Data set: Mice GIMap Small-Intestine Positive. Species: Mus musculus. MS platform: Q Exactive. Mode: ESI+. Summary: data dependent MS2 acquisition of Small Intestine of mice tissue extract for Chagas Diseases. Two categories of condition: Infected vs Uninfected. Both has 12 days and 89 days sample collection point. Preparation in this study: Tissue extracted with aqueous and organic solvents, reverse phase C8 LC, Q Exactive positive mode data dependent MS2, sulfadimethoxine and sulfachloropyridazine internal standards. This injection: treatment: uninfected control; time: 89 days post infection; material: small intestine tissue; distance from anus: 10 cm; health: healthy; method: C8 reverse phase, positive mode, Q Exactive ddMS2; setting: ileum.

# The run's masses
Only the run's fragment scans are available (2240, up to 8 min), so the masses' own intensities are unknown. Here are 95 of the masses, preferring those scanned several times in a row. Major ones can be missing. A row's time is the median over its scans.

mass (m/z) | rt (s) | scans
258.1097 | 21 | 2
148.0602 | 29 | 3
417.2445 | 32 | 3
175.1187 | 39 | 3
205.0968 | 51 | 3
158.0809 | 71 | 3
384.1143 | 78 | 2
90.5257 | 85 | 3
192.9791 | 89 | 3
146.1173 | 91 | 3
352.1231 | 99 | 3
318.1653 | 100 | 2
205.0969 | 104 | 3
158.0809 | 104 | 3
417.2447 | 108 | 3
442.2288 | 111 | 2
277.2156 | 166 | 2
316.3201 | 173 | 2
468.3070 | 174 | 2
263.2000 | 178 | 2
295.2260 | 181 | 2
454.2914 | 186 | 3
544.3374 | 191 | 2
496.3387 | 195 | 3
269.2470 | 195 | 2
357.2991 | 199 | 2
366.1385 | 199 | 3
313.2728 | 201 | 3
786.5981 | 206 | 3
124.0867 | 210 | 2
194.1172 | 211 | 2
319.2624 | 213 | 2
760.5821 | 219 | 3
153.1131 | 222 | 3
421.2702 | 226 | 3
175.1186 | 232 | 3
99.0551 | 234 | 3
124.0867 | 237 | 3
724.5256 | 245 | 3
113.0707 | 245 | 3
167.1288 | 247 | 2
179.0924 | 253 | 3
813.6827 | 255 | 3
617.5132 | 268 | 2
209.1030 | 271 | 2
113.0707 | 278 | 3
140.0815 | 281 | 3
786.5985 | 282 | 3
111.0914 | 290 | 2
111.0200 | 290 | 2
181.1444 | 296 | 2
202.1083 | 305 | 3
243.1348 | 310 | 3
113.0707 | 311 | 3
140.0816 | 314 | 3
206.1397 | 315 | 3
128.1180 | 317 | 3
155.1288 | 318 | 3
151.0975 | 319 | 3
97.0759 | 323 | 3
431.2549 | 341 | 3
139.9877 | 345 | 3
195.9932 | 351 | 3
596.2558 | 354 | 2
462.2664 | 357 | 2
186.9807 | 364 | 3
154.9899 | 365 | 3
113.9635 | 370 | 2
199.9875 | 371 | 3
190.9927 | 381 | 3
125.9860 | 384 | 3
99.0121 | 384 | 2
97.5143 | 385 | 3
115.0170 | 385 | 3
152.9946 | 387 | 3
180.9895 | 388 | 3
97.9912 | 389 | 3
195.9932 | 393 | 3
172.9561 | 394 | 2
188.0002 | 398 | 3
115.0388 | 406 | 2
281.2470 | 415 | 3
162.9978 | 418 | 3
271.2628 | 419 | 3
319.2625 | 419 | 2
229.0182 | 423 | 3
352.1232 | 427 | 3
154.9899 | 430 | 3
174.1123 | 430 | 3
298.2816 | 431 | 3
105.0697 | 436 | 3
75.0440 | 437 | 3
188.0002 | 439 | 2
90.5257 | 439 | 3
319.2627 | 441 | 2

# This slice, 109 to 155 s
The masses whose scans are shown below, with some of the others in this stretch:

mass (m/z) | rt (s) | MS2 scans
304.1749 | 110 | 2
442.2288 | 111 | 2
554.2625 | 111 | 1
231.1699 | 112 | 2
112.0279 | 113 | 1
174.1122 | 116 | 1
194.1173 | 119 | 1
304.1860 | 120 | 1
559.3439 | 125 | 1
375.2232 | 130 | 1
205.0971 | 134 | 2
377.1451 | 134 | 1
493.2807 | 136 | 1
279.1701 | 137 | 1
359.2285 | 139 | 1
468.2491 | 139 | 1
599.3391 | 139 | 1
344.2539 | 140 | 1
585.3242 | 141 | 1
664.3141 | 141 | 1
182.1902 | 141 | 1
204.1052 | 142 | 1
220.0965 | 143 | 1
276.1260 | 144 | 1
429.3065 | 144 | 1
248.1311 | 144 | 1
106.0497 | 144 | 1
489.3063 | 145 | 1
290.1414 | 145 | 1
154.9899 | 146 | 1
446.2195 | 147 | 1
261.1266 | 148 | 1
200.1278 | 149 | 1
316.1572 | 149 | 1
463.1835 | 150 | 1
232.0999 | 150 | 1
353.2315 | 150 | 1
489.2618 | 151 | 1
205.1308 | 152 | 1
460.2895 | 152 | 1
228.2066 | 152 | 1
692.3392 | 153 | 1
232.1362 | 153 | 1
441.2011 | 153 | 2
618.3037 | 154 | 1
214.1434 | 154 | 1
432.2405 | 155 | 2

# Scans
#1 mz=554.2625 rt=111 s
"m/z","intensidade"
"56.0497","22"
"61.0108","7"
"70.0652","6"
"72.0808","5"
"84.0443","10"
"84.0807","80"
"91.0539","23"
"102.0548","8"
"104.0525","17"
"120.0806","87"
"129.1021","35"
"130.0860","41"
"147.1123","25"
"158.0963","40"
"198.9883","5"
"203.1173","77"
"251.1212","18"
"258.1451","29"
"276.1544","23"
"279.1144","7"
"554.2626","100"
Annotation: The ion is C25H40N5O7S+.
Fragment ions: 56.0497 = C3H6N+; 61.0108 = C2H5S+; 70.0652 = C4H8N+; 72.0808 = C4H10N+; 84.0443 = C4H6NO+; 84.0807 = C5H10N+; 91.0539 = C7H7+; 102.0548 = C4H8NO2+; 104.0525 = C4H10NS+; 120.0806 = C8H10N+; 129.1021 = C6H13N2O+; 130.0860 = C6H12NO2+; 147.1123 = C6H15N2O2+; 158.0963 = C11H12N+; 203.1173 = C12H15N2O+; 251.1212 = C13H19N2OS+; 258.1451 = C11H20N3O4+; 276.1544 = C11H22N3O5+; 554.2626 = C25H40N5O7S+ (precursor)

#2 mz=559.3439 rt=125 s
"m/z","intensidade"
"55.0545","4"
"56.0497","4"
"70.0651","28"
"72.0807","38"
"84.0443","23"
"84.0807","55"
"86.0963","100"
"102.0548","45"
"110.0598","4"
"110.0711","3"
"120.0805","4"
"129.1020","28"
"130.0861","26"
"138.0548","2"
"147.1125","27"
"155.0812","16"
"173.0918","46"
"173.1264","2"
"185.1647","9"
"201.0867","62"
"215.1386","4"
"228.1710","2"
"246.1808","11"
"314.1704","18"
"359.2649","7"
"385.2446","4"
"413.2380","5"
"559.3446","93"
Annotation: C25H47N6O8+; most likely C25H46N6O8 as [M+H]+. No structure assigned.
Fragment ions: 55.0545 = C4H7+; 56.0497 = C3H6N+; 70.0651 = C4H8N+; 72.0807 = C4H10N+; 84.0443 = C4H6NO+; 84.0807 = C5H10N+; 86.0963 = C5H12N+; 102.0548 = C4H8NO2+; 110.0598 = C6H8NO+; 129.1020 = C6H13N2O+; 130.0861 = C6H12NO2+; 147.1125 = C6H15N2O2+; 155.0812 = C7H11N2O2+; 173.0918 = C7H13N2O3+; 185.1647 = C10H21N2O+; 201.0867 = C8H13N2O4+; 215.1386 = C10H19N2O3+; 246.1808 = C11H24N3O3+; 314.1704 = C14H24N3O5+; 359.2649 = C17H35N4O4+; 413.2380 = C19H33N4O6+ loss of C6H14N2O2; 559.3446 = C25H47N6O8+ (precursor)
Candidates for C25H46N6O8 [M+H]+, with the chance of each: CC(C)CC(NC(=O)C(CCC(=O)O)NC(=O)C(C)N)C(=O)NC(C(=O)NC(CCCCN)C(=O)O)C(C)C (in silico) (0.14); none of these (0.86)

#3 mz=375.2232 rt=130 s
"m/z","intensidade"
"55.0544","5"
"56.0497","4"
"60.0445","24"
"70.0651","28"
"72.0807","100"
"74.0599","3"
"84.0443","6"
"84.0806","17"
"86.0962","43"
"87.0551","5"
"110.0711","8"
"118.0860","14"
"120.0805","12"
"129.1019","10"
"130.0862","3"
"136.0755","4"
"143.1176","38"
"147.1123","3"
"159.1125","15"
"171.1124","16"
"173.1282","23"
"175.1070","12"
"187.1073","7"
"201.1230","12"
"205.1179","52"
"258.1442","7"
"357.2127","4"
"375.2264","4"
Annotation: C16H31N4O6+; most likely C16H30N4O6 as [M+H]+. No structure assigned. Likely class: Polypeptides.
Fragment ions: 55.0544 = C4H7+; 60.0445 = C2H6NO+; 70.0651 = C4H8N+; 72.0807 = C4H10N+; 84.0443 = C4H6NO+; 84.0806 = C5H10N+; 86.0962 = C5H12N+; 87.0551 = C3H7N2O+; 110.0711 = C5H8N3+; 118.0860 = C5H12NO2+; 120.0805 = C8H10N+; 129.1019 = C6H13N2O+; 136.0755 = C8H10NO+; 143.1176 = C7H15N2O+; 159.1125 = C7H15N2O2+; 171.1124 = C8H15N2O2+; 173.1282 = C8H17N2O2+; 175.1070 = C7H15N2O3+; 187.1073 = C8H15N2O3+ loss of C8H16N2O3; 201.1230 = C9H17N2O3+ loss of C7H14N2O3; 205.1179 = C8H17N2O4+ loss of C8H14N2O2; 258.1442 = C11H20N3O4+ loss of C5H11NO2; 375.2264 = C16H31N4O6+ (precursor)

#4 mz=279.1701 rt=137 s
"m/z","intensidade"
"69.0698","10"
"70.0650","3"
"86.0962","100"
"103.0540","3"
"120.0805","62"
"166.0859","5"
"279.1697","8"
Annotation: [M+H]+, C15H22N2O3, CC(C)CC(N)C(=O)NC(Cc1ccccc1)C(=O)O, H-Leu-Phe-OH [level 2] Stereochemistry is not determined. Class: Organic acids and derivatives > Carboxylic acids and derivatives.
Fragment ions: 69.0698 = C5H9+; 70.0650 = C4H8N+; 86.0962 = C5H12N+ loss of C10H11NO3; 120.0805 = C8H10N+ loss of C7H13NO3; 166.0859 = C9H12NO2+ loss of C6H11NO; 279.1697 = C15H23N2O3+ (precursor)

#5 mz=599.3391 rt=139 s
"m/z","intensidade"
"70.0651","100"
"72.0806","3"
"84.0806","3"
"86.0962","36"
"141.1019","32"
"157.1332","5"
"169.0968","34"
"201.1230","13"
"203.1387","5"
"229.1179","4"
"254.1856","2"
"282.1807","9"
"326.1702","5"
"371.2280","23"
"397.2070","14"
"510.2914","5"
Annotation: C27H47N6O9+; most likely C27H46N6O9 as [M+H]+. No structure assigned. Likely class: Polypeptides.
Fragment ions: 70.0651 = C4H8N+; 86.0962 = C5H12N+; 141.1019 = C7H13N2O+; 157.1332 = C8H17N2O+; 169.0968 = C8H13N2O2+; 201.1230 = C9H17N2O3+; 203.1387 = C9H19N2O3+; 282.1807 = C14H24N3O3+; 326.1702 = C15H24N3O5+; 397.2070 = C18H29N4O6+; 510.2914 = C24H40N5O7+ loss of C3H7NO2

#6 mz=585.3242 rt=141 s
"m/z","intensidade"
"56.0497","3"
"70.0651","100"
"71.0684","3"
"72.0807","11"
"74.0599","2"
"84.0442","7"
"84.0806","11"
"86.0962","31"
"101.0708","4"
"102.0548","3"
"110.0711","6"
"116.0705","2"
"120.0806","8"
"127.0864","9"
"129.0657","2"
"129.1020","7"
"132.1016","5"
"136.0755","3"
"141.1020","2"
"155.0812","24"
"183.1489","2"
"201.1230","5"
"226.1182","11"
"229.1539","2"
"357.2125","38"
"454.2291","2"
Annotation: C26H45N6O9+; most likely C26H44N6O9 as [M+H]+. No structure assigned. Likely class: Polypeptides.
Fragment ions: 70.0651 = C4H8N+; 72.0807 = C4H10N+; 84.0442 = C4H6NO+; 84.0806 = C5H10N+; 86.0962 = C5H12N+; 110.0711 = C5H8N3+; 120.0806 = C8H10N+; 127.0864 = C6H11N2O+; 129.1020 = C6H13N2O+; 132.1016 = C6H14NO2+; 155.0812 = C7H11N2O2+; 201.1230 = C9H17N2O3+; 226.1182 = C10H16N3O3+

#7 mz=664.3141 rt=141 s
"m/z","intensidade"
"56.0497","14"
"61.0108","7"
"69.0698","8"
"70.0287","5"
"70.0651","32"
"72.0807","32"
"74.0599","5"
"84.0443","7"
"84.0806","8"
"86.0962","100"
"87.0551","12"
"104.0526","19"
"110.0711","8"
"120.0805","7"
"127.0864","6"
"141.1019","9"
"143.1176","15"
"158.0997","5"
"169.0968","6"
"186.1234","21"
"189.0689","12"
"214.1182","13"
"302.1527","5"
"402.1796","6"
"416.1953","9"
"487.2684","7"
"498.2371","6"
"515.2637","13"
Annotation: C27H50N7O8S2+; most likely C27H49N7O8S2 as [M+H]+. No structure assigned. Likely class: Carboxylic acids and derivatives.
Fragment ions: 56.0497 = C3H6N+; 61.0108 = C2H5S+; 69.0698 = C5H9+; 70.0287 = C3H4NO+; 70.0651 = C4H8N+; 72.0807 = C4H10N+; 74.0599 = C3H8NO+; 84.0443 = C4H6NO+; 84.0806 = C5H10N+; 86.0962 = C5H12N+; 87.0551 = C3H7N2O+; 104.0526 = C4H10NS+; 110.0711 = C5H8N3+; 120.0805 = C8H10N+; 127.0864 = C6H11N2O+; 141.1019 = C7H13N2O+; 143.1176 = C7H15N2O+; 158.0997 = C8H16NS+; 169.0968 = C8H13N2O2+; 186.1234 = C8H16N3O2+; 214.1182 = C9H16N3O3+; 402.1796 = C16H28N5O5S+; 416.1953 = C17H30N5O5S+; 498.2371 = C22H36N5O6S+ loss of C5H14N2O2S; 515.2637 = C22H39N6O6S+ loss of C5H11NO2S
Candidates for C27H49N7O8S2 [M+H]+, with the chance of each: CCC(C)C(NC(=O)CNC(=O)C(N)CCSC)C(=O)NC(CC(N)=O)C(=O)NC(C(=O)NC(CCSC)C(=O)O)C(C)C (in silico) (0.12); none of these (0.88)

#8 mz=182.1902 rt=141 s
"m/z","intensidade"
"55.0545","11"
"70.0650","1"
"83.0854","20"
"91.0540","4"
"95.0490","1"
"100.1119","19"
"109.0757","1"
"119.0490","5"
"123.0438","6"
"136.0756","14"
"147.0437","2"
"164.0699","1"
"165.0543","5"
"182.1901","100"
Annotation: The ion is C12H24N+. Likely class: Organonitrogen compounds.
Fragment ions: 55.0545 = C4H7+ loss of C8H17N; 83.0854 = C6H11+ loss of C6H13N; 100.1119 = C6H14N+ loss of C6H10; 182.1901 = C12H24N+ (precursor)

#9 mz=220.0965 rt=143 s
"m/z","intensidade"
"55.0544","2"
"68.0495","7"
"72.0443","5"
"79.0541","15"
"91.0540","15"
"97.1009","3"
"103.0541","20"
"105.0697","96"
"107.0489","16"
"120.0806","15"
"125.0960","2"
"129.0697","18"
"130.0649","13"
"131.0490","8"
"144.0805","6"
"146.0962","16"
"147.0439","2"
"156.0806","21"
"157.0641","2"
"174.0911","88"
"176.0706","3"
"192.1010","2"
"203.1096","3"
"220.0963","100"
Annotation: The ion is C12H14NO3+. Likely class: Carboxylic acids and derivatives.
Fragment ions: 68.0495 = C4H6N+ loss of C8H8O3; 72.0443 = C3H6NO+ loss of C9H8O2; 79.0541 = C6H7+ loss of C6H7NO3; 91.0540 = C7H7+ loss of C5H7NO3; 103.0541 = C8H7+ loss of C4H7NO3; 105.0697 = C8H9+ loss of C4H5NO3; 107.0489 = C7H7O+ loss of C5H7NO2; 120.0806 = C8H10N+ loss of C4H4O3; 129.0697 = C10H9+ loss of C2H5NO3; 130.0649 = C9H8N+ loss of C3H6O3; 131.0490 = C9H7O+ loss of C3H7NO2; 144.0805 = C10H10N+ loss of C2H4O3; 146.0962 = C10H12N+ loss of C2H2O3; 156.0806 = C11H10N+ loss of CH2O2 + H2O; 174.0911 = C11H12NO+ loss of CH2O2; 220.0963 = C12H14NO3+ (precursor)

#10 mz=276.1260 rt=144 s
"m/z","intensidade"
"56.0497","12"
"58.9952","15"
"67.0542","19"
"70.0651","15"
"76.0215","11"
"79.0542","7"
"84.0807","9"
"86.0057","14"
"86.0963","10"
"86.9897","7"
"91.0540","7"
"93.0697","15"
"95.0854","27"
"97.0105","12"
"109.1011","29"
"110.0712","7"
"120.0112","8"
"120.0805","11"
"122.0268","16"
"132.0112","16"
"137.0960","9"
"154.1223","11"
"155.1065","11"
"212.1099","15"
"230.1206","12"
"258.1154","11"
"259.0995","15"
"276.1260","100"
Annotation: The ion is C12H22NO4S+. Likely class: Carboxylic acids and derivatives.
Fragment ions: 56.0497 = C3H6N+; 58.9952 = C2H3S+; 67.0542 = C5H7+; 70.0651 = C4H8N+; 76.0215 = C2H6NS+; 79.0542 = C6H7+ loss of C6H15NO4S; 84.0807 = C5H10N+ loss of C7H12O4S; 86.0057 = C3H4NS+ loss of C9H18O4; 86.0963 = C5H12N+ loss of C7H10O4S; 86.9897 = C3H3OS+ loss of C9H19NO3; 91.0540 = C7H7+; 93.0697 = C7H9+ loss of C5H13NO4S; 95.0854 = C7H11+ loss of C5H11NO4S; 97.0105 = C5H5S+ loss of C7H17NO4; 109.1011 = C8H13+ loss of C4H9NO4S; 120.0112 = C3H6NO2S+ loss of C9H16O2; 120.0805 = C8H10N+; 122.0268 = C3H8NO2S+ loss of C9H14O2; 132.0112 = C4H6NO2S+ loss of C8H16O2; 137.0960 = C9H13O+ loss of C3H9NO3S; 154.1223 = C9H16NO+ loss of C3H6O3S; 155.1065 = C9H15O2+ loss of C3H7NO2S; 212.1099 = C11H18NOS+ loss of CH2O2 + H2O; 230.1206 = C11H20NO2S+ loss of CH2O2; 258.1154 = C12H20NO3S+ loss of H2O; 259.0995 = C12H19O4S+ loss of NH3; 276.1260 = C12H22NO4S+ (precursor)
Candidates for C12H21NO4S [M+H]+, with the chance of each: 2-(7-carboxyheptyl)-1,3-thiazolidine-4-carboxylic acid, O=C(O)CCCCCCCC1NC(C(=O)O)CS1 (0.41); none of these (0.59)

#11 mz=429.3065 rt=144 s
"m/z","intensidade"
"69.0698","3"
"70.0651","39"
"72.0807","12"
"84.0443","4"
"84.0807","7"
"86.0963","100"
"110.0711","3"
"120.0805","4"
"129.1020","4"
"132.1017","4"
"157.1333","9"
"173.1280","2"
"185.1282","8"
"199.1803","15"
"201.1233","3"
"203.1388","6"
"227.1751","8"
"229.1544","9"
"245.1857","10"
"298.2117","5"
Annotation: C21H41N4O5+; most likely C21H40N4O5 as [M+H]+. No structure assigned.
Fragment ions: 70.0651 = C4H8N+; 72.0807 = C4H10N+; 84.0443 = C4H6NO+; 84.0807 = C5H10N+; 86.0963 = C5H12N+; 132.1017 = C6H14NO2+; 157.1333 = C8H17N2O+; 185.1282 = C9H17N2O2+; 199.1803 = C11H23N2O+; 203.1388 = C9H19N2O3+; 227.1751 = C12H23N2O2+; 229.1544 = C11H21N2O3+; 245.1857 = C12H25N2O3+ loss of C9H16N2O2; 298.2117 = C15H28N3O3+ loss of C6H13NO2

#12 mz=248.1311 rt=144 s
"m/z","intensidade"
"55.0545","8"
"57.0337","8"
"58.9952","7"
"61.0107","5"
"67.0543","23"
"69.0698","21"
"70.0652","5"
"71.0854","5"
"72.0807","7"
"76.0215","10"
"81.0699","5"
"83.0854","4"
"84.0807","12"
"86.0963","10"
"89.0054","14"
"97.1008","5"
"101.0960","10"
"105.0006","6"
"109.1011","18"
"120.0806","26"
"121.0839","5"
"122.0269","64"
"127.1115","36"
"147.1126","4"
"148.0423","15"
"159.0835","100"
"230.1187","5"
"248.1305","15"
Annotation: C11H22NO3S+; most likely C11H21NO3S as [M+H]+. No structure assigned. Likely class: Carboxylic acids and derivatives.
Fragment ions: 55.0545 = C4H7+ loss of C7H15NO3S; 57.0337 = C3H5O+ loss of C8H17NO2S; 58.9952 = C2H3S+ loss of C9H19NO3; 61.0107 = C2H5S+ loss of C9H17NO3; 67.0543 = C5H7+ loss of C6H15NO3S; 69.0698 = C5H9+ loss of C6H13NO3S; 70.0652 = C4H8N+ loss of C7H14O3S; 71.0854 = C5H11+ loss of C6H11NO3S; 72.0807 = C4H10N+ loss of C7H12O3S; 76.0215 = C2H6NS+ loss of C9H16O3; 81.0699 = C6H9+ loss of C5H13NO3S; 83.0854 = C6H11+ loss of C5H11NO3S; 84.0807 = C5H10N+ loss of C6H12O3S; 86.0963 = C5H12N+ loss of C6H10O3S; 89.0054 = C3H5OS+ loss of C8H17NO2; 97.1008 = C7H13+ loss of C4H9NO3S; 101.0960 = C6H13O+ loss of C5H9NO2S; 105.0006 = C3H5O2S+ loss of C8H17NO; 109.1011 = C8H13+ loss of C3H9NO3S; 120.0806 = C8H10N+; 122.0269 = C3H8NO2S+ loss of C8H14O; 127.1115 = C8H15O+ loss of C3H7NO2S; 148.0423 = C5H10NO2S+ loss of C6H12O; 159.0835 = C8H15OS+ loss of C3H7NO2; 248.1305 = C11H22NO3S+ (precursor)
Candidates for C11H21NO3S [M+H]+, with the chance of each: CCCCCC(=O)CCSCC(N)C(=O)O (in silico) (0.16); none of these (0.84)

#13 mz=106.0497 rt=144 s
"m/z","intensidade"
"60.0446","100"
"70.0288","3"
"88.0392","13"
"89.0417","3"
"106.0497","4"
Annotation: Likely SERINE, NC(CO)C(=O)O (C3H7NO3, [M+H]+). Likely class: Carboxylic acids and derivatives.
Fragment ions: 60.0446 = C2H6NO+ loss of CH2O2; 88.0392 = C3H6NO2+ loss of H2O; 106.0497 = C3H8NO3+ (precursor)
Candidates for C3H7NO3 [M+H]+, with the chance of each: SERINE, NC(CO)C(=O)O (0.79); none of these (0.21)

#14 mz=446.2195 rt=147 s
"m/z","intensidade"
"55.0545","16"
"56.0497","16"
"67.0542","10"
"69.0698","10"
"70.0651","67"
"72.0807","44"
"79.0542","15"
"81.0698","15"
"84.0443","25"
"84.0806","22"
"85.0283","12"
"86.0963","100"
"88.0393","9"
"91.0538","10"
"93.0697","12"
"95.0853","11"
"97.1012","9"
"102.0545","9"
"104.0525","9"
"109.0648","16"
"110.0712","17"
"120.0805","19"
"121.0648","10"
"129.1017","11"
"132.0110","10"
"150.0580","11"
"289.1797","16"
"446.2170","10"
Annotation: Tentative composition C21H36NO7S+. Another ion of the same compound would help confirm this.
Fragment ions: 55.0545 = C4H7+; 56.0497 = C3H6N+; 67.0542 = C5H7+; 69.0698 = C5H9+; 70.0651 = C4H8N+; 72.0807 = C4H10N+; 79.0542 = C6H7+; 81.0698 = C6H9+; 84.0443 = C4H6NO+; 84.0806 = C5H10N+; 85.0283 = C4H5O2+; 86.0963 = C5H12N+; 88.0393 = C3H6NO2+; 91.0538 = C7H7+; 93.0697 = C7H9+; 95.0853 = C7H11+; 97.1012 = C7H13+; 102.0545 = C4H8NO2+; 104.0525 = C4H10NS+; 109.0648 = C7H9O+; 120.0805 = C8H10N+; 121.0648 = C8H9O+; 132.0110 = C4H6NO2S+; 150.0580 = C5H12NO2S+; 289.1797 = C18H25O3+; 446.2170 = C21H36NO7S+ (precursor)

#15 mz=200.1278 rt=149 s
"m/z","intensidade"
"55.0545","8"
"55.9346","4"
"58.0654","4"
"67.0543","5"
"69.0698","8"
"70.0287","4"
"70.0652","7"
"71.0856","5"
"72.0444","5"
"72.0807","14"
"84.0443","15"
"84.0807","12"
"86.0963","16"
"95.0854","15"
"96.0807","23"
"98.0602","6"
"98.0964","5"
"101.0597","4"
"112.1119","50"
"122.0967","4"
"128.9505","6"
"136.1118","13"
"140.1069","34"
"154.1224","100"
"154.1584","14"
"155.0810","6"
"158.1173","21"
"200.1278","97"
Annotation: C10H18NO3+; most likely C10H17NO3 as [M+H]+. No structure assigned.
Fragment ions: 55.0545 = C4H7+ loss of C6H11NO3; 58.0654 = C3H8N+ loss of C7H10O3; 67.0543 = C5H7+ loss of C5H11NO3; 69.0698 = C5H9+ loss of C5H9NO3; 70.0652 = C4H8N+ loss of C6H10O3; 71.0856 = C5H11+ loss of C5H7NO3; 72.0444 = C3H6NO+ loss of C7H12O2; 72.0807 = C4H10N+ loss of C6H8O3; 84.0443 = C4H6NO+ loss of C6H12O2; 84.0807 = C5H10N+ loss of C5H8O3; 86.0963 = C5H12N+ loss of C5H6O3; 95.0854 = C7H11+ loss of C3H7NO3; 96.0807 = C6H10N+ loss of C4H8O3; 98.0602 = C5H8NO+ loss of C5H10O2; 98.0964 = C6H12N+ loss of C4H6O3; 112.1119 = C7H14N+ loss of C3H4O3; 122.0967 = C8H12N+ loss of C2H6O3; 136.1118 = C9H14N+ loss of CH2O2 + H2O; 140.1069 = C8H14NO+ loss of C2H4O2; 154.1224 = C9H16NO+ loss of CH2O2; 158.1173 = C8H16NO2+ loss of C2H2O; 200.1278 = C10H18NO3+ (precursor)
Candidates for C10H17NO3 [M+H]+, with the chance of each: 3-methyl-2-[[(Z)-4-oxopent-2-en-2-yl]amino]butanoic acid, CC(=O)C=C(C)NC(C(=O)O)C(C)C (0.45); none of these (0.55)

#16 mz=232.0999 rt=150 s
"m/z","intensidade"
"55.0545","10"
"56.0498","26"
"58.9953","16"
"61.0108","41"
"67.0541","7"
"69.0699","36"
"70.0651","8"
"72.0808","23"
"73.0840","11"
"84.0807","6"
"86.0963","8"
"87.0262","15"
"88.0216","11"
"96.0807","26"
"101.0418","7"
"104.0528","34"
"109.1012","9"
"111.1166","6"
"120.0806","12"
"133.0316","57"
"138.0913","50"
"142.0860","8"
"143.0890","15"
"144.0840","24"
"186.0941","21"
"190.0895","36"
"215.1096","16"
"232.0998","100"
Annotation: The ion is C10H18NO3S+. Likely class: Carboxylic acids and derivatives.
Fragment ions: 55.0545 = C4H7+ loss of C6H11NO3S; 56.0498 = C3H6N+ loss of C7H12O3S; 58.9953 = C2H3S+ loss of C8H15NO3; 61.0108 = C2H5S+ loss of C8H13NO3; 67.0541 = C5H7+ loss of C5H11NO3S; 69.0699 = C5H9+ loss of C5H9NO3S; 70.0651 = C4H8N+ loss of C6H10O3S; 72.0808 = C4H10N+ loss of C6H8O3S; 84.0807 = C5H10N+ loss of C5H8O3S; 86.0963 = C5H12N+ loss of C5H6O3S; 87.0262 = C4H7S+ loss of C6H11NO3; 88.0216 = C3H6NS+ loss of C7H12O3; 96.0807 = C6H10N+ loss of C4H8O3S; 101.0418 = C5H9S+ loss of C5H9NO3; 104.0528 = C4H10NS+ loss of C6H8O3; 109.1012 = C8H13+ loss of C2H5NO3S; 111.1166 = C8H15+ loss of C2H3NO3S; 120.0806 = C8H10N+; 133.0316 = C5H9O2S+ loss of C5H9NO; 138.0913 = C8H12NO+ loss of C2H6O2S; 142.0860 = C7H12NO2+ loss of C3H6OS; 143.0890 = C8H15S+ loss of C2H3NO3; 144.0840 = C7H14NS+ loss of C3H4O3; 186.0941 = C9H16NOS+ loss of CH2O2; 190.0895 = C8H16NO2S+ loss of C2H2O; 232.0998 = C10H18NO3S+ (precursor)
Candidates for C10H17NO3S [M+H]+, with the chance of each: CSCCC(NC(C)=CC(C)=O)C(=O)O (in silico) (0.17); none of these (0.83)

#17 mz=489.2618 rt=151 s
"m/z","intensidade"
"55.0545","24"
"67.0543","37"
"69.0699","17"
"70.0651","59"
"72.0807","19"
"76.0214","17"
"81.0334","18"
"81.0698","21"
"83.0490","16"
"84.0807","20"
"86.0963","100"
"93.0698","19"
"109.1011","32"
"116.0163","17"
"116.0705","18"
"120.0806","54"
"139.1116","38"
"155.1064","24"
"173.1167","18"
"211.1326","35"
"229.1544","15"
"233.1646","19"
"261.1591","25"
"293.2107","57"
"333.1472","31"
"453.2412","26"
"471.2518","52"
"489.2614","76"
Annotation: Tentative composition C23H41N2O7S+. Another ion of the same compound would help confirm this.
Fragment ions: 55.0545 = C4H7+; 67.0543 = C5H7+; 69.0699 = C5H9+; 70.0651 = C4H8N+; 72.0807 = C4H10N+; 76.0214 = C2H6NS+; 81.0334 = C5H5O+; 81.0698 = C6H9+; 83.0490 = C5H7O+; 84.0807 = C5H10N+; 86.0963 = C5H12N+; 93.0698 = C7H9+; 109.1011 = C8H13+; 116.0163 = C4H6NOS+; 116.0705 = C5H10NO2+; 120.0806 = C8H10N+; 139.1116 = C9H15O+; 155.1064 = C9H15O2+; 173.1167 = C9H17O3+; 211.1326 = C12H19O3+; 229.1544 = C11H21N2O3+; 233.1646 = C14H21N2O+; 261.1591 = C15H21N2O2+; 293.2107 = C18H29O3+ loss of C5H12N2O4S; 333.1472 = C14H25N2O5S+ loss of C9H16O2; 453.2412 = C23H37N2O5S+ loss of 2 H2O; 471.2518 = C23H39N2O6S+ loss of H2O; 489.2614 = C23H41N2O7S+ (precursor)

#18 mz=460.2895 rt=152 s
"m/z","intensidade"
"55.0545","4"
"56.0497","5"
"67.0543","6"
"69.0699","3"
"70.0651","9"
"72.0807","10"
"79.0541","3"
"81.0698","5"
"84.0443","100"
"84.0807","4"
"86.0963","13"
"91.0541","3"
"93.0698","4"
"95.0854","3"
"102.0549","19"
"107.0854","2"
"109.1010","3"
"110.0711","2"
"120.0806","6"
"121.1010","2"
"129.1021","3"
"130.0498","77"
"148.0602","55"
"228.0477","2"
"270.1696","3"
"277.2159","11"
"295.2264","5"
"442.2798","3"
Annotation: C23H42NO8+; most likely C23H41NO8 as [M+H]+. No structure assigned. Likely class: Carboxylic acids and derivatives.
Fragment ions: 56.0497 = C3H6N+; 67.0543 = C5H7+; 70.0651 = C4H8N+; 72.0807 = C4H10N+; 81.0698 = C6H9+; 84.0443 = C4H6NO+; 84.0807 = C5H10N+; 86.0963 = C5H12N+; 102.0549 = C4H8NO2+; 120.0806 = C8H10N+; 130.0498 = C5H8NO3+; 148.0602 = C5H10NO4+; 277.2159 = C18H29O2+ loss of C5H13NO6; 295.2264 = C18H31O3+ loss of C5H11NO5

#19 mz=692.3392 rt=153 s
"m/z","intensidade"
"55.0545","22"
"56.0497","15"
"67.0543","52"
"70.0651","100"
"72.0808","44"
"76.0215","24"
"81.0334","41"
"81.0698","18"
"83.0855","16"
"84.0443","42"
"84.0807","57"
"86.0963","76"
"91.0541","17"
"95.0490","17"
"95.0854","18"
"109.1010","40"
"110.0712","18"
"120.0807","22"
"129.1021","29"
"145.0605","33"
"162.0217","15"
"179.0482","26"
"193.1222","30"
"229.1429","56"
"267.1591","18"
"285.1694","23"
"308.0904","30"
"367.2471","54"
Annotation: By mass alone: 145.0605 C5H9N2O3+, 129.1021 C6H13N2O+, 120.0807 C8H10N+, 110.0712 C5H8N3+, 109.1010 C8H13+, 95.0854 C7H11+, 95.0490 C6H7O+, 91.0541 C7H7+, 86.0963 C5H12N+, 84.0807 C5H10N+, 84.0443 C4H6NO+, 83.0855 C6H11+, 81.0698 C6H9+, 81.0334 C5H5O+, 72.0808 C4H10N+, 70.0651 C4H8N+, 67.0543 C5H7+, 56.0497 C3H6N+, 55.0545 C4H7+. Commonly read as 120.0807 (phenylalanine immonium), 110.0712 (histidine immonium), 91.0541 (benzyl or tropylium), though other structures fit. No confident formula. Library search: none.

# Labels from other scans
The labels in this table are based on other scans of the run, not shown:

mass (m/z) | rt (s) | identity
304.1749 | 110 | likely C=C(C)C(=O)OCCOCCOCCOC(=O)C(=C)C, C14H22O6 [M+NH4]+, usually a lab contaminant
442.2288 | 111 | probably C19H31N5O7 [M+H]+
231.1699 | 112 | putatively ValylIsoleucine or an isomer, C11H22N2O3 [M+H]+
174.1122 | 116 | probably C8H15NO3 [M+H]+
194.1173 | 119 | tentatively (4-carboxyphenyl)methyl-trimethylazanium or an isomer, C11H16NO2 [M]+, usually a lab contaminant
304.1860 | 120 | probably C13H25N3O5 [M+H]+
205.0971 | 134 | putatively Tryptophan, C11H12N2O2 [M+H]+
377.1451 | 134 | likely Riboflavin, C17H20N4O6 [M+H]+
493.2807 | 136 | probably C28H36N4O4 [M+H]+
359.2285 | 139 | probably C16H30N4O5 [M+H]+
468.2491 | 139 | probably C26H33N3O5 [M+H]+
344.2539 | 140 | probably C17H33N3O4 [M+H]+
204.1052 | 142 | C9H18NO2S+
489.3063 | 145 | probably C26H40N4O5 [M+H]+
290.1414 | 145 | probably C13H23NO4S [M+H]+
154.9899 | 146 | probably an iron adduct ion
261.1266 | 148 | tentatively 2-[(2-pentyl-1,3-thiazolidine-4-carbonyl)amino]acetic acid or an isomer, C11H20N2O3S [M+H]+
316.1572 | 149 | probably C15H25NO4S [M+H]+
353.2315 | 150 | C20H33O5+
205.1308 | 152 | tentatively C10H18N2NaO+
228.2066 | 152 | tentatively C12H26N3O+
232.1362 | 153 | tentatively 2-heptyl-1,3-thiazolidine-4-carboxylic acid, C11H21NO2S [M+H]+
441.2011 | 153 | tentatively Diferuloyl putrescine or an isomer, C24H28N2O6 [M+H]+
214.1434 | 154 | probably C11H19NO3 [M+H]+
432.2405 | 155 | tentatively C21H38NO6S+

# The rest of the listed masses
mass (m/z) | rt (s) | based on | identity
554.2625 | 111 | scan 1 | C25H40N5O7S+
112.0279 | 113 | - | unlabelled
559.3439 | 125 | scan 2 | probably C25H46N6O8 [M+H]+
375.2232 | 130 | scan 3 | probably C16H30N4O6 [M+H]+
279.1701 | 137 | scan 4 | putatively H-Leu-Phe-OH or an isomer, C15H22N2O3 [M+H]+
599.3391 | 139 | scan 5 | probably C27H46N6O9 [M+H]+
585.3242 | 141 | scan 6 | probably C26H44N6O9 [M+H]+
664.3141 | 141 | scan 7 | probably C27H49N7O8S2 [M+H]+
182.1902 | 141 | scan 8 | C12H24N+
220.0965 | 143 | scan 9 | C12H14NO3+
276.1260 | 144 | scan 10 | C12H22NO4S+
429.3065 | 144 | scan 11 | probably C21H40N4O5 [M+H]+
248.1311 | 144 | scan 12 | probably C11H21NO3S [M+H]+
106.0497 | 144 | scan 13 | likely SERINE, C3H7NO3 [M+H]+
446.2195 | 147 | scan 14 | tentatively C21H36NO7S+
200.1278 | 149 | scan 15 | probably C10H17NO3 [M+H]+
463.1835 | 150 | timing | probably [M+Na]+ of the molecule that gives 441.2011 (tentatively Diferuloyl putrescine or an isomer)
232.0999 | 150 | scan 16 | C10H18NO3S+
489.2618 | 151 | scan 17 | tentatively C23H41N2O7S+
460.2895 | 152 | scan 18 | probably C23H41NO8 [M+H]+
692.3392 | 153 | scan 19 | unlabelled
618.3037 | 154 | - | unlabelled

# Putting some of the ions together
- At 153 s, 2 masses probably come from one molecule, tentatively Diferuloyl putrescine or an isomer (C24H28N2O6): 441.2011 [M+H]+ and 463.1835 [M+Na]+.